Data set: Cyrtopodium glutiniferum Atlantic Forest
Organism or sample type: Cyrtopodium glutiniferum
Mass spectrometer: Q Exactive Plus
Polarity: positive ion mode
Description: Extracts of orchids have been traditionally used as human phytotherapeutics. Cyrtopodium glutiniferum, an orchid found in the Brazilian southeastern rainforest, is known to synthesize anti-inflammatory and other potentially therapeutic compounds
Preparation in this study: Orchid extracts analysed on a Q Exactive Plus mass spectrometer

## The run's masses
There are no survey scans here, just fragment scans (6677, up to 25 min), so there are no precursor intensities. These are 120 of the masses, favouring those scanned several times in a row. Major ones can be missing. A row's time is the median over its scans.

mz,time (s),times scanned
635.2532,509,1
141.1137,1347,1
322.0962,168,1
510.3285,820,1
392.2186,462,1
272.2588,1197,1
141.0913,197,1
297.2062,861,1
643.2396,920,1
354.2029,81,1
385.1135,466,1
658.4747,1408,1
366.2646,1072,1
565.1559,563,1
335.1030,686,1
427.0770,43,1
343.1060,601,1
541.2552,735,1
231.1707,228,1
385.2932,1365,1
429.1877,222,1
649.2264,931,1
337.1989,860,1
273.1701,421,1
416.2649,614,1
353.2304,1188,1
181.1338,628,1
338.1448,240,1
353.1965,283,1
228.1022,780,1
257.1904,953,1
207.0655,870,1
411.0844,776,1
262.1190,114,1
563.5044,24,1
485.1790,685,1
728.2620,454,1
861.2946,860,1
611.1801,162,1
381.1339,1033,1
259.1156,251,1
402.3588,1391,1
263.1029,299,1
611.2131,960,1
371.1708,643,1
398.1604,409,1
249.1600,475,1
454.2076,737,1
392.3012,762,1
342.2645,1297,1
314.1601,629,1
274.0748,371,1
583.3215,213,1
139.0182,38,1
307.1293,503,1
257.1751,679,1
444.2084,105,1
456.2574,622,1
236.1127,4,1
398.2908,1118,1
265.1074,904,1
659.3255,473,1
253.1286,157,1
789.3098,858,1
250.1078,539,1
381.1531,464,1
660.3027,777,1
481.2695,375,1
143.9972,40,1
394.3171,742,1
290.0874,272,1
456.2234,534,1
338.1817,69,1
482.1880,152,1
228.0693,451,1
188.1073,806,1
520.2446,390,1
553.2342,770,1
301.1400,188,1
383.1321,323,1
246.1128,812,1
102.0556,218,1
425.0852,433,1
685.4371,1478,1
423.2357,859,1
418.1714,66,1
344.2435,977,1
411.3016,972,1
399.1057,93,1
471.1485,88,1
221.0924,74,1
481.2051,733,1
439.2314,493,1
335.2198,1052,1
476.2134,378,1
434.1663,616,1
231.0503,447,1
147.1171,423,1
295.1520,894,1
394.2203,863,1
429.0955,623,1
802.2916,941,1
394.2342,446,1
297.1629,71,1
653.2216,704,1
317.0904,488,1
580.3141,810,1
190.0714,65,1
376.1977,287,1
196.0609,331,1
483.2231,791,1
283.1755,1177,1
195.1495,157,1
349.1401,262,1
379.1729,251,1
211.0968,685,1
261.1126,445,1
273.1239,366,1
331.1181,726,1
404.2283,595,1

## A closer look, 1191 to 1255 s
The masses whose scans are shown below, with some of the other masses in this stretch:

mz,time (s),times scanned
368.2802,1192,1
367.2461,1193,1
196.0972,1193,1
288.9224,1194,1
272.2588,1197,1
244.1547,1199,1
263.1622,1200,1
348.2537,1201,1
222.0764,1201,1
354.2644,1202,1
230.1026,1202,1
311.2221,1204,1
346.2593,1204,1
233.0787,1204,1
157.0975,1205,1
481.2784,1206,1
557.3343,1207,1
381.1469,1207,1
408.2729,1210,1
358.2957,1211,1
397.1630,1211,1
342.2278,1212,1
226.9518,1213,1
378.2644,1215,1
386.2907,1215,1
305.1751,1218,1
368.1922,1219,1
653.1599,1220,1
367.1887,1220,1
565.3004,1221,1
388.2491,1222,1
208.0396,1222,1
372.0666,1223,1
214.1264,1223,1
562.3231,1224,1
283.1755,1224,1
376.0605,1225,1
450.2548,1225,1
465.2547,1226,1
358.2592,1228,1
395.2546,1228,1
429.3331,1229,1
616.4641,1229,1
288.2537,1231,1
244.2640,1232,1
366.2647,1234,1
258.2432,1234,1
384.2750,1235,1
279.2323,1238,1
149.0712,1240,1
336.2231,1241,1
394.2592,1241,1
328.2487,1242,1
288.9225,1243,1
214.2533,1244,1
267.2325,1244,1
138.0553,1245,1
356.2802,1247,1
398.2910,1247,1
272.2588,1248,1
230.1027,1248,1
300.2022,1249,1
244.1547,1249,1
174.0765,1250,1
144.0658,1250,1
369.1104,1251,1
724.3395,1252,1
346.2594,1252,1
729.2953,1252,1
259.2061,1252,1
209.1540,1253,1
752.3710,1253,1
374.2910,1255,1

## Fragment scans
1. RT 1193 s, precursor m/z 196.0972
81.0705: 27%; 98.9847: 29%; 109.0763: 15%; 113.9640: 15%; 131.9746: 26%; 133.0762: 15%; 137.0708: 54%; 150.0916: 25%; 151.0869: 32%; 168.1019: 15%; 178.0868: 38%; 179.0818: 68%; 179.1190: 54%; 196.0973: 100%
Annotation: Best ion formula, uncertain: C10H14NO3+. The call may need more than this one scan.

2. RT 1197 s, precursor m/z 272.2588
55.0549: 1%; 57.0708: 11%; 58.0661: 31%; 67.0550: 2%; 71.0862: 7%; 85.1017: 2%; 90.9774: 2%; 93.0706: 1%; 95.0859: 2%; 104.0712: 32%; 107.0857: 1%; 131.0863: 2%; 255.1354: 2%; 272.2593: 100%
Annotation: C16H34NO2+; most likely C16H33NO2 as [M+H]+. No structure assigned.
Ranked candidates for C16H33NO2 [M+H]+: 61% 2-(Dodecyldimethylammonio)acetate, CCCCCCCCCCCC[N+](C)(C)CC(=O)[O-]; 39% none of these
Fragment ions: 272.2593 = C16H34NO2+ precursor; 107.0857 = C8H11+; 104.0712 = C4H10NO2+; 95.0859 = C7H11+; 93.0706 = C7H9+; 85.1017 = C6H13+; 71.0862 = C5H11+; 67.0550 = C5H7+; 58.0661 = C3H8N+; 57.0708 = C4H9+; 55.0549 = C4H7+

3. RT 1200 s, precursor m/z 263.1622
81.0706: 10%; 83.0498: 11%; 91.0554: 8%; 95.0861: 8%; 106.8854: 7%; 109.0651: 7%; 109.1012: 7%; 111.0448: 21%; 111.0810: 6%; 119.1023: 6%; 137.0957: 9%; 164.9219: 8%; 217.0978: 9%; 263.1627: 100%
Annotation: Best ion formula, uncertain: C14H24NaO3+. The call may need more than this one scan.
Fragment ions: 263.1627 = C14H24NaO3+ precursor; 111.0810 = C7H11O+; 111.0448 = C6H7O2+; 109.1012 = C8H13+; 109.0651 = C7H9O+; 95.0861 = C7H11+; 91.0554 = C7H7+; 83.0498 = C5H7O+; 81.0706 = C6H9+

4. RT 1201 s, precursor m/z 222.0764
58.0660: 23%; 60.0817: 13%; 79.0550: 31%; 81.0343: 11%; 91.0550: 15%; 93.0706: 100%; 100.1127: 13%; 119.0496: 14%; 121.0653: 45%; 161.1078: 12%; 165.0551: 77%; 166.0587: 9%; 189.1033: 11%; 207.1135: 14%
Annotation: Best ion formula, uncertain: C11H12NO4+.
Fragment ions: 165.0551 = C9H9O3+; 121.0653 = C8H9O+; 119.0496 = C8H7O+; 93.0706 = C7H9+; 91.0550 = C7H7+; 81.0343 = C5H5O+; 79.0550 = C6H7+; 58.0660 = C3H8N+

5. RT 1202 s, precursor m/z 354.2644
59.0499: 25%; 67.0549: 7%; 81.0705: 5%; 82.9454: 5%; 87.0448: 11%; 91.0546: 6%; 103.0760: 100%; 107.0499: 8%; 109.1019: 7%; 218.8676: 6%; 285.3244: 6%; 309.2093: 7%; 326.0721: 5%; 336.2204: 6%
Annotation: The ion is C20H36NO4+. This scan alone may not settle the call.
Fragment ions: 109.1019 = C8H13+; 107.0499 = C7H7O+; 103.0760 = C5H11O2+; 91.0546 = C7H7+; 87.0448 = C4H7O2+; 81.0705 = C6H9+; 67.0549 = C5H7+; 59.0499 = C3H7O+

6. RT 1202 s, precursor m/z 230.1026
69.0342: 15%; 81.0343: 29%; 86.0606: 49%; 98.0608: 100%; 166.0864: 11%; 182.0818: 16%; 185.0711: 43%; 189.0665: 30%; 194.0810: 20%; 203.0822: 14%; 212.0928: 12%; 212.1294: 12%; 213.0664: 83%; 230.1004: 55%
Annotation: Precursor loses H2O to 212.0928, 2 H2O to 194.0810, CH2O2 + H2O to 166.0864, C5H8O4 to 98.0608. Low-mass fragments fit 98.0608 C5H8NO+, 86.0606 C4H8NO+, 81.0343 C5H5O+, 69.0342 C4H5O+.

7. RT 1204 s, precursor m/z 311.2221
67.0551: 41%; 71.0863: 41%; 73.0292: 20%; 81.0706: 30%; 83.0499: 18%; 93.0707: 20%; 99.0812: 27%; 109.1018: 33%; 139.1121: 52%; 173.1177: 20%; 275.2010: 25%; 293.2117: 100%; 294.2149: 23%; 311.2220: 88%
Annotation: The ion is C18H31O4+.
Fragment ions: 311.2220 = C18H31O4+ precursor; 173.1177 = C9H17O3+; 139.1121 = C9H15O+; 109.1018 = C8H13+; 99.0812 = C6H11O+; 93.0707 = C7H9+; 83.0499 = C5H7O+; 81.0706 = C6H9+; 73.0292 = C3H5O2+; 71.0863 = C5H11+; 67.0551 = C5H7+

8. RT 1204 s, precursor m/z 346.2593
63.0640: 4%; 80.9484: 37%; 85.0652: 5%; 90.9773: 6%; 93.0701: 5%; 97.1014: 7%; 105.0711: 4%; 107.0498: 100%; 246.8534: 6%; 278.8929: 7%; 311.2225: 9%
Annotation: Best ion formula, uncertain: C18H36NO5+. This ion alone may not settle the call.
Fragment ions: 311.2225 = C18H31O4+; 107.0498 = C7H7O+; 105.0711 = C8H9+; 97.1014 = C7H13+; 93.0701 = C7H9+; 85.0652 = C5H9O+

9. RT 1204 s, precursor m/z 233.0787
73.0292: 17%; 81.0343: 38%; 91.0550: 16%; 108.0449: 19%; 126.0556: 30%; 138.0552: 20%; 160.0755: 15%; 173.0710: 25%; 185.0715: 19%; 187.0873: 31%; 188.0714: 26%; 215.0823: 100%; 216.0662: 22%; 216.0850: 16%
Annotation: Low-mass fragments fit 126.0556 C6H8NO2+, 108.0449 C6H6NO+, 91.0550 C7H7+, 81.0343 C5H5O+, 73.0292 C3H5O2+. Often a marker: 91.0550 (benzyl or tropylium); isomers are possible.

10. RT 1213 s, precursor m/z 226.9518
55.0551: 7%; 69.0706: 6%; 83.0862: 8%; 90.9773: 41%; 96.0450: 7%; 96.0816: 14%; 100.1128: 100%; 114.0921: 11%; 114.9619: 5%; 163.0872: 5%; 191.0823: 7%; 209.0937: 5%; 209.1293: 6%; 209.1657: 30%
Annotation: Unassigned.

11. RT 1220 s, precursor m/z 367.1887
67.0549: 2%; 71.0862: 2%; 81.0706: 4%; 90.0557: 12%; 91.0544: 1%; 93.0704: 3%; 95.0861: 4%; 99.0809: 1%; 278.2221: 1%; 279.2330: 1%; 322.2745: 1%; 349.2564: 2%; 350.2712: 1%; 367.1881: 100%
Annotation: Low-mass fragments fit 99.0809 C6H11O+, 95.0861 C7H11+, 93.0704 C7H9+, 91.0544 C7H7+, 90.0557 C3H8NO2+, 81.0706 C6H9+, 71.0862 C5H11+, 67.0549 C5H7+.

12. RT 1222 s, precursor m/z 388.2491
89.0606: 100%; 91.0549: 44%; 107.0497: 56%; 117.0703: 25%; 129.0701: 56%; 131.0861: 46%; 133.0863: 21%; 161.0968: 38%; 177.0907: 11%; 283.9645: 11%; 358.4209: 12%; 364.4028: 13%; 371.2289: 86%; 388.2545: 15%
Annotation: Low-mass fragments fit 133.0863 C6H13O3+, 131.0861 C10H11+, 129.0701 C10H9+, 117.0703 C9H9+, 107.0497 C7H7O+, 91.0549 C7H7+, 89.0606 C4H9O2+. Often a marker: 133.0863 (polyethylene glycol unit), 91.0549 (benzyl or tropylium), 89.0606 (polyethylene glycol unit); isomers are possible.

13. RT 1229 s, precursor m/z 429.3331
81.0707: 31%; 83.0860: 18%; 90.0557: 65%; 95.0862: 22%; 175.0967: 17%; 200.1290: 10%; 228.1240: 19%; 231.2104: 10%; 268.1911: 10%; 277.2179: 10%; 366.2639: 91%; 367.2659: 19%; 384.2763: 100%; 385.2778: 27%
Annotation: Best ion formula, uncertain: C23H45N2O5+.
Fragment ions: 384.2763 = C21H38NO5+; 228.1240 = C11H18NO4+; 200.1290 = C10H18NO3+; 175.0967 = C8H15O4+; 95.0862 = C7H11+; 90.0557 = C3H8NO2+; 83.0860 = C6H11+; 81.0707 = C6H9+

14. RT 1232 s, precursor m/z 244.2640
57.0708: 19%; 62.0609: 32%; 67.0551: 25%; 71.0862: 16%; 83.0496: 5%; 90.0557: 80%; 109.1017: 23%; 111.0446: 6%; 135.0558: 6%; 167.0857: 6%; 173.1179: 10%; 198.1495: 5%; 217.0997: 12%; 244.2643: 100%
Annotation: C15H34NO+; most likely C15H33NO as [M+H]+. No structure assigned.
Ranked candidates for C15H33NO [M+H]+: 26% 2-(tridecan-2-ylamino)ethanol, CCCCCCCCCCCC(C)NCCO; 74% none of these
Fragment ions: 244.2643 = C15H34NO+ precursor; 109.1017 = C8H13+; 71.0862 = C5H11+; 67.0551 = C5H7+; 62.0609 = C2H8NO+; 57.0708 = C4H9+

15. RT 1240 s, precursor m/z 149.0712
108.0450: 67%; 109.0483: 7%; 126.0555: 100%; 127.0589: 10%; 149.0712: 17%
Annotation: The ion is C8H9N2O+. Some main peaks are unassigned, so the spectrum may be mixed.

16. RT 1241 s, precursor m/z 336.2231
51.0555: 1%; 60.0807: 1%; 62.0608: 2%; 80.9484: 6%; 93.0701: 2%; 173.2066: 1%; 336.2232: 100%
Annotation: Low-mass fragments fit 93.0701 C7H9+, 62.0608 C2H8NO+, 60.0807 C3H10N+.

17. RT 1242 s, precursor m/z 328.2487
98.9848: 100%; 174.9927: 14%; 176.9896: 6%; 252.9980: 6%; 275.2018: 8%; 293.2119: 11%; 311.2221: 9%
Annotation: C18H34NO4+; most likely C18H30O4 as [M+NH4]+. No structure assigned. Some main peaks are unassigned, so the spectrum may be mixed.

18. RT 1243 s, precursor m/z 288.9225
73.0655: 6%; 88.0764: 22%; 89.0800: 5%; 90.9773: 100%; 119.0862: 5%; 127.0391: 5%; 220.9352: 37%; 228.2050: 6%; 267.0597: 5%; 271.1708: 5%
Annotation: Likely inorganic or metal-containing ion. This scan alone may not settle the call.

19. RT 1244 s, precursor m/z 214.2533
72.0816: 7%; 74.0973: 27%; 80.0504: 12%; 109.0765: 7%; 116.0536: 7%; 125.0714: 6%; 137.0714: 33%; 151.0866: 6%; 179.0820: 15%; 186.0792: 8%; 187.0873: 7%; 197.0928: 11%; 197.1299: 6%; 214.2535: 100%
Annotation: C14H32N+; most likely C14H31N as [M+H]+. No structure assigned.

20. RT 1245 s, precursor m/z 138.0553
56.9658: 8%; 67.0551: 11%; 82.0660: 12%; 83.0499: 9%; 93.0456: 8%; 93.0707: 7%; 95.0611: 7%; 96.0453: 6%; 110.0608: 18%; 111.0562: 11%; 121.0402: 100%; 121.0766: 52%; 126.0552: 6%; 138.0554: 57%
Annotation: Best ion formula, uncertain: C7H8NO2+. May be an in-source fragment. Some main peaks are unassigned, so the spectrum may be mixed.

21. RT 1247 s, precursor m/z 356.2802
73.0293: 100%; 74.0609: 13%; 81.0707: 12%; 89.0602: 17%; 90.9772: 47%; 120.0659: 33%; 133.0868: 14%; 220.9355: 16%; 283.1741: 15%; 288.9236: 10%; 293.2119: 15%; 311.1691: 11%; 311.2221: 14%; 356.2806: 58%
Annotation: Probably FA 17:1 amide of serine, C20H37NO4, as [M+H]+.
Fragment ions: 356.2806 = C20H38NO4+ precursor; 293.2119 = C18H29O3+; 120.0659 = C4H10NO3+; 81.0707 = C6H9+; 74.0609 = C3H8NO+; 73.0293 = C3H5O2+

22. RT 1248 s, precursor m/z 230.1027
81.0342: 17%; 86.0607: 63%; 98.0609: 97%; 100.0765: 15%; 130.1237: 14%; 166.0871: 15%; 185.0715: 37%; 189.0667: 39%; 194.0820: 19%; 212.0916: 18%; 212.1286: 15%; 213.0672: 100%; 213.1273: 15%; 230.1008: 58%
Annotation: Precursor loses 2 H2O to 194.0820, CH2O2 + H2O to 166.0871, C5H8O4 to 98.0609. Low-mass fragments fit 130.1237 C7H16NO+, 100.0765 C5H10NO+, 98.0609 C5H8NO+, 86.0607 C4H8NO+, 81.0342 C5H5O+.

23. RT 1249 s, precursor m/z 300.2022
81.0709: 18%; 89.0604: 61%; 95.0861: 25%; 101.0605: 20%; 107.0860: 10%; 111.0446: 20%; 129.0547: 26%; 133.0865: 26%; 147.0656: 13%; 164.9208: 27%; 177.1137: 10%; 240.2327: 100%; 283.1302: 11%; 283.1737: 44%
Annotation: The ion is C12H30NO7+. Likely class: Organooxygen compounds.
Fragment ions: 147.0656 = C6H11O4+; 133.0865 = C6H13O3+; 129.0547 = C6H9O3+; 111.0446 = C6H7O2+; 107.0860 = C8H11+; 101.0605 = C5H9O2+; 95.0861 = C7H11+; 89.0604 = C4H9O2+; 81.0709 = C6H9+

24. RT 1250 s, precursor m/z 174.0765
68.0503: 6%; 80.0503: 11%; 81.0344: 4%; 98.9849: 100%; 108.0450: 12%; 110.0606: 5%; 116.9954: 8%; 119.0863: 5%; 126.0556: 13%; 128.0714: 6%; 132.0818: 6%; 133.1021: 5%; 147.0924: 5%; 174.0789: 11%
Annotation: Best ion formula, uncertain: C7H12NO4+. Some main peaks are unassigned, so the spectrum may be mixed.

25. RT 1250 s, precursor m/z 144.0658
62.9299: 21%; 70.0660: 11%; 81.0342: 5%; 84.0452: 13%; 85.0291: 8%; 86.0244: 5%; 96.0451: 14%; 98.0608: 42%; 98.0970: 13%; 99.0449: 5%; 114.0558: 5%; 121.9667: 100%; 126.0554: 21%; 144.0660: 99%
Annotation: The ion is C6H10NO3+.

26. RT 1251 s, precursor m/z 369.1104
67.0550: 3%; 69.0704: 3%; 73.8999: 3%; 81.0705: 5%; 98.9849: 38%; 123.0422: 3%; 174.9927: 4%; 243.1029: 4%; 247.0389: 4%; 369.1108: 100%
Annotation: Low-mass fragments fit 81.0705 C6H9+, 69.0704 C5H9+, 67.0550 C5H7+.

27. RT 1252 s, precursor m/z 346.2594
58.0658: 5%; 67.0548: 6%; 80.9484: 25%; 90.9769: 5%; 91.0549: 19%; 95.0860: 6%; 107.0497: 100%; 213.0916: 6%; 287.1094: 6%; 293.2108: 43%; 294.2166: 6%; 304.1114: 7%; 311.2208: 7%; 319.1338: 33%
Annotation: C18H36NO5+; most likely C18H32O5 as [M+NH4]+. No structure assigned.
Fragment ions: 107.0497 = C7H7O+; 95.0860 = C7H11+; 91.0549 = C7H7+; 67.0548 = C5H7+

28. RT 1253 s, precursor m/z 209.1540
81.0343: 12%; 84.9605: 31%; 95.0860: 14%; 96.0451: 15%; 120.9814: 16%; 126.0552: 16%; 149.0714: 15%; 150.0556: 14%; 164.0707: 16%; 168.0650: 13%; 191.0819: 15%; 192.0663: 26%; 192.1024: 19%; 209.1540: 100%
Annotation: Low-mass fragments fit 95.0860 C7H11+, 81.0343 C5H5O+.

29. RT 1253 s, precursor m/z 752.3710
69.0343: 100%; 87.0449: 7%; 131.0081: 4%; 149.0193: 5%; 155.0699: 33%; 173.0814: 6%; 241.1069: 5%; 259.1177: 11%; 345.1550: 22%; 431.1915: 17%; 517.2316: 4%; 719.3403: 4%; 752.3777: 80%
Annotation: C34H58NO17+; most likely C34H54O17 as [M+NH4]+. No structure assigned. Likely class: Carboxylic acids and derivatives.
Ranked candidates for C34H54O17 [M+NH4]+: 22% CCOC(=O)CC(C)OC(=O)CC(C)OC(=O)CC(C)OC(=O)CC(C)OC(=O)CC(C)OC(=O)CC(C)OC(=O)CC(C)OC(=O)CC(C)O (in silico); 78% none of these
Fragment ions: 752.3777 = C34H58NO17+ precursor; 517.2316 = C24H37O12+; 173.0814 = C8H13O4+; 87.0449 = C4H7O2+; 69.0343 = C4H5O+

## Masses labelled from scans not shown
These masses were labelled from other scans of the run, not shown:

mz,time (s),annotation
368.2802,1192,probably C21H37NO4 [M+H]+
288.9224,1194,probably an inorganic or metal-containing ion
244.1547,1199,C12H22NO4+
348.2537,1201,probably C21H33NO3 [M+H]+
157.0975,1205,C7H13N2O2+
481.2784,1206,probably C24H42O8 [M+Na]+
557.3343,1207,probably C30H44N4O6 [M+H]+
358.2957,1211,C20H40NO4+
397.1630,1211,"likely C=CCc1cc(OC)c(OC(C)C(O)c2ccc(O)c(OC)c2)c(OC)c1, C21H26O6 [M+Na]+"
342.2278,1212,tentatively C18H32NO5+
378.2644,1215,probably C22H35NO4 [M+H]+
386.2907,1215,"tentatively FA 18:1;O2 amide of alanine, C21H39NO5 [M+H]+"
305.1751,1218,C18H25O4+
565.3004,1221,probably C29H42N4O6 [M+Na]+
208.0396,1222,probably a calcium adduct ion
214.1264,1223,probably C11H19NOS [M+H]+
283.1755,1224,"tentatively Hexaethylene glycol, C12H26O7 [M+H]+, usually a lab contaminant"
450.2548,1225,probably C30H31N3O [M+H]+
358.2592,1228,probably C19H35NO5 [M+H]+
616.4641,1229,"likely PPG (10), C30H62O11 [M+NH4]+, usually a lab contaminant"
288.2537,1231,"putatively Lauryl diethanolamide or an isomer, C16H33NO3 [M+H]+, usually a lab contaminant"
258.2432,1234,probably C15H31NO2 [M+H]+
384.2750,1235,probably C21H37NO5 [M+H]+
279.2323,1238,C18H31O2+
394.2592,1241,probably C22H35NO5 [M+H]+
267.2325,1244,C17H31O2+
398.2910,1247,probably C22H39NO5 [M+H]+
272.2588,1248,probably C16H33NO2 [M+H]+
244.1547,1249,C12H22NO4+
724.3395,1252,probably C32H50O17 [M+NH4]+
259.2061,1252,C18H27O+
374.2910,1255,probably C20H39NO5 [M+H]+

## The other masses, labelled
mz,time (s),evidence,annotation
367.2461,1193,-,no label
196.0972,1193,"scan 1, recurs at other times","tentatively C10H14NO3+ (perhaps background, or a peak's tail)"
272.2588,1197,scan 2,probably C16H33NO2 [M+H]+
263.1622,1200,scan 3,tentatively C14H24NaO3+
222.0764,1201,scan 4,tentatively C11H12NO4+
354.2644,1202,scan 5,probably C20H36NO4+
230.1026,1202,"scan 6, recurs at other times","no label (perhaps background, or a peak's tail)"
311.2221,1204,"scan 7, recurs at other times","C18H31O4+ (perhaps background, or a peak's tail)"
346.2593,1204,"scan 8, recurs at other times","tentatively C18H36NO5+ (perhaps background, or a peak's tail)"
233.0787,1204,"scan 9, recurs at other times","no label (perhaps background, or a peak's tail)"
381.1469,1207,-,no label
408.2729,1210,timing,probably [M+Na]+ of the molecule that gives 386.2907 (tentatively FA 18:1;O2 amide of alanine)
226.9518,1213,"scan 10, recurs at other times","no label (perhaps background, or a peak's tail)"
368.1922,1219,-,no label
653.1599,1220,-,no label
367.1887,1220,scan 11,no label
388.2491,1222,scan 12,no label
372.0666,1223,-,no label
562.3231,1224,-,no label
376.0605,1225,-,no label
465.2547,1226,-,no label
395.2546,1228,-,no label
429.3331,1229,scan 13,tentatively C23H45N2O5+
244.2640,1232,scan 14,probably C15H33NO [M+H]+
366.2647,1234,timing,probably [M+H-H2O]+ of the molecule that gives 384.2750 (C21H37NO5)
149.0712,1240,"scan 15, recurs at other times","probably C8H9N2O+ (the spectrum may be mixed) (perhaps background, or a peak's tail)"
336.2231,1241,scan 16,no label
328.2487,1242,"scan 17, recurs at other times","probably C18H30O4 [M+NH4]+ (the spectrum may be mixed) (perhaps background, or a peak's tail)"
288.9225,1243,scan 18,probably an inorganic or metal-containing ion
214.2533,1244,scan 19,probably C14H31N [M+H]+
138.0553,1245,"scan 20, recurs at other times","tentatively C7H8NO2+ (the spectrum may be mixed) (perhaps background, or a peak's tail)"
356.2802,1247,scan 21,"likely FA 17:1 amide of serine, C20H37NO4 [M+H]+"
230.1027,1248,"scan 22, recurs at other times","no label (perhaps background, or a peak's tail)"
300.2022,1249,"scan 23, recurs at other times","C12H30NO7+ (perhaps background, or a peak's tail)"
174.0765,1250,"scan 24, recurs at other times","tentatively C7H12NO4+ (the spectrum may be mixed) (perhaps background, or a peak's tail)"
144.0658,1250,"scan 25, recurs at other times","probably C6H10NO3+ (perhaps background, or a peak's tail)"
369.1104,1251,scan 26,no label
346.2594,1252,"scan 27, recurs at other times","probably C18H32O5 [M+NH4]+ (perhaps background, or a peak's tail)"
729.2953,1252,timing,probably [M+Na]+ of the molecule that gives 724.3395 (C32H50O17)
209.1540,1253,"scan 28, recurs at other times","no label (perhaps background, or a peak's tail)"
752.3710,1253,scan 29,probably C34H54O17 [M+NH4]+

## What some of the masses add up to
- At 1215 s, 2 masses probably come from one molecule, tentatively FA 18:1;O2 amide of alanine (C21H39NO5): 386.2907 [M+H]+ and 408.2729 [M+Na]+.
- At 1235 s, 2 masses probably come from one molecule, C21H37NO5: 384.2750 [M+H]+ and 366.2647 [M+H-H2O]+.
- At 1252 s, 2 masses probably come from one molecule, C32H50O17: 724.3395 [M+NH4]+ and 729.2953 [M+Na]+.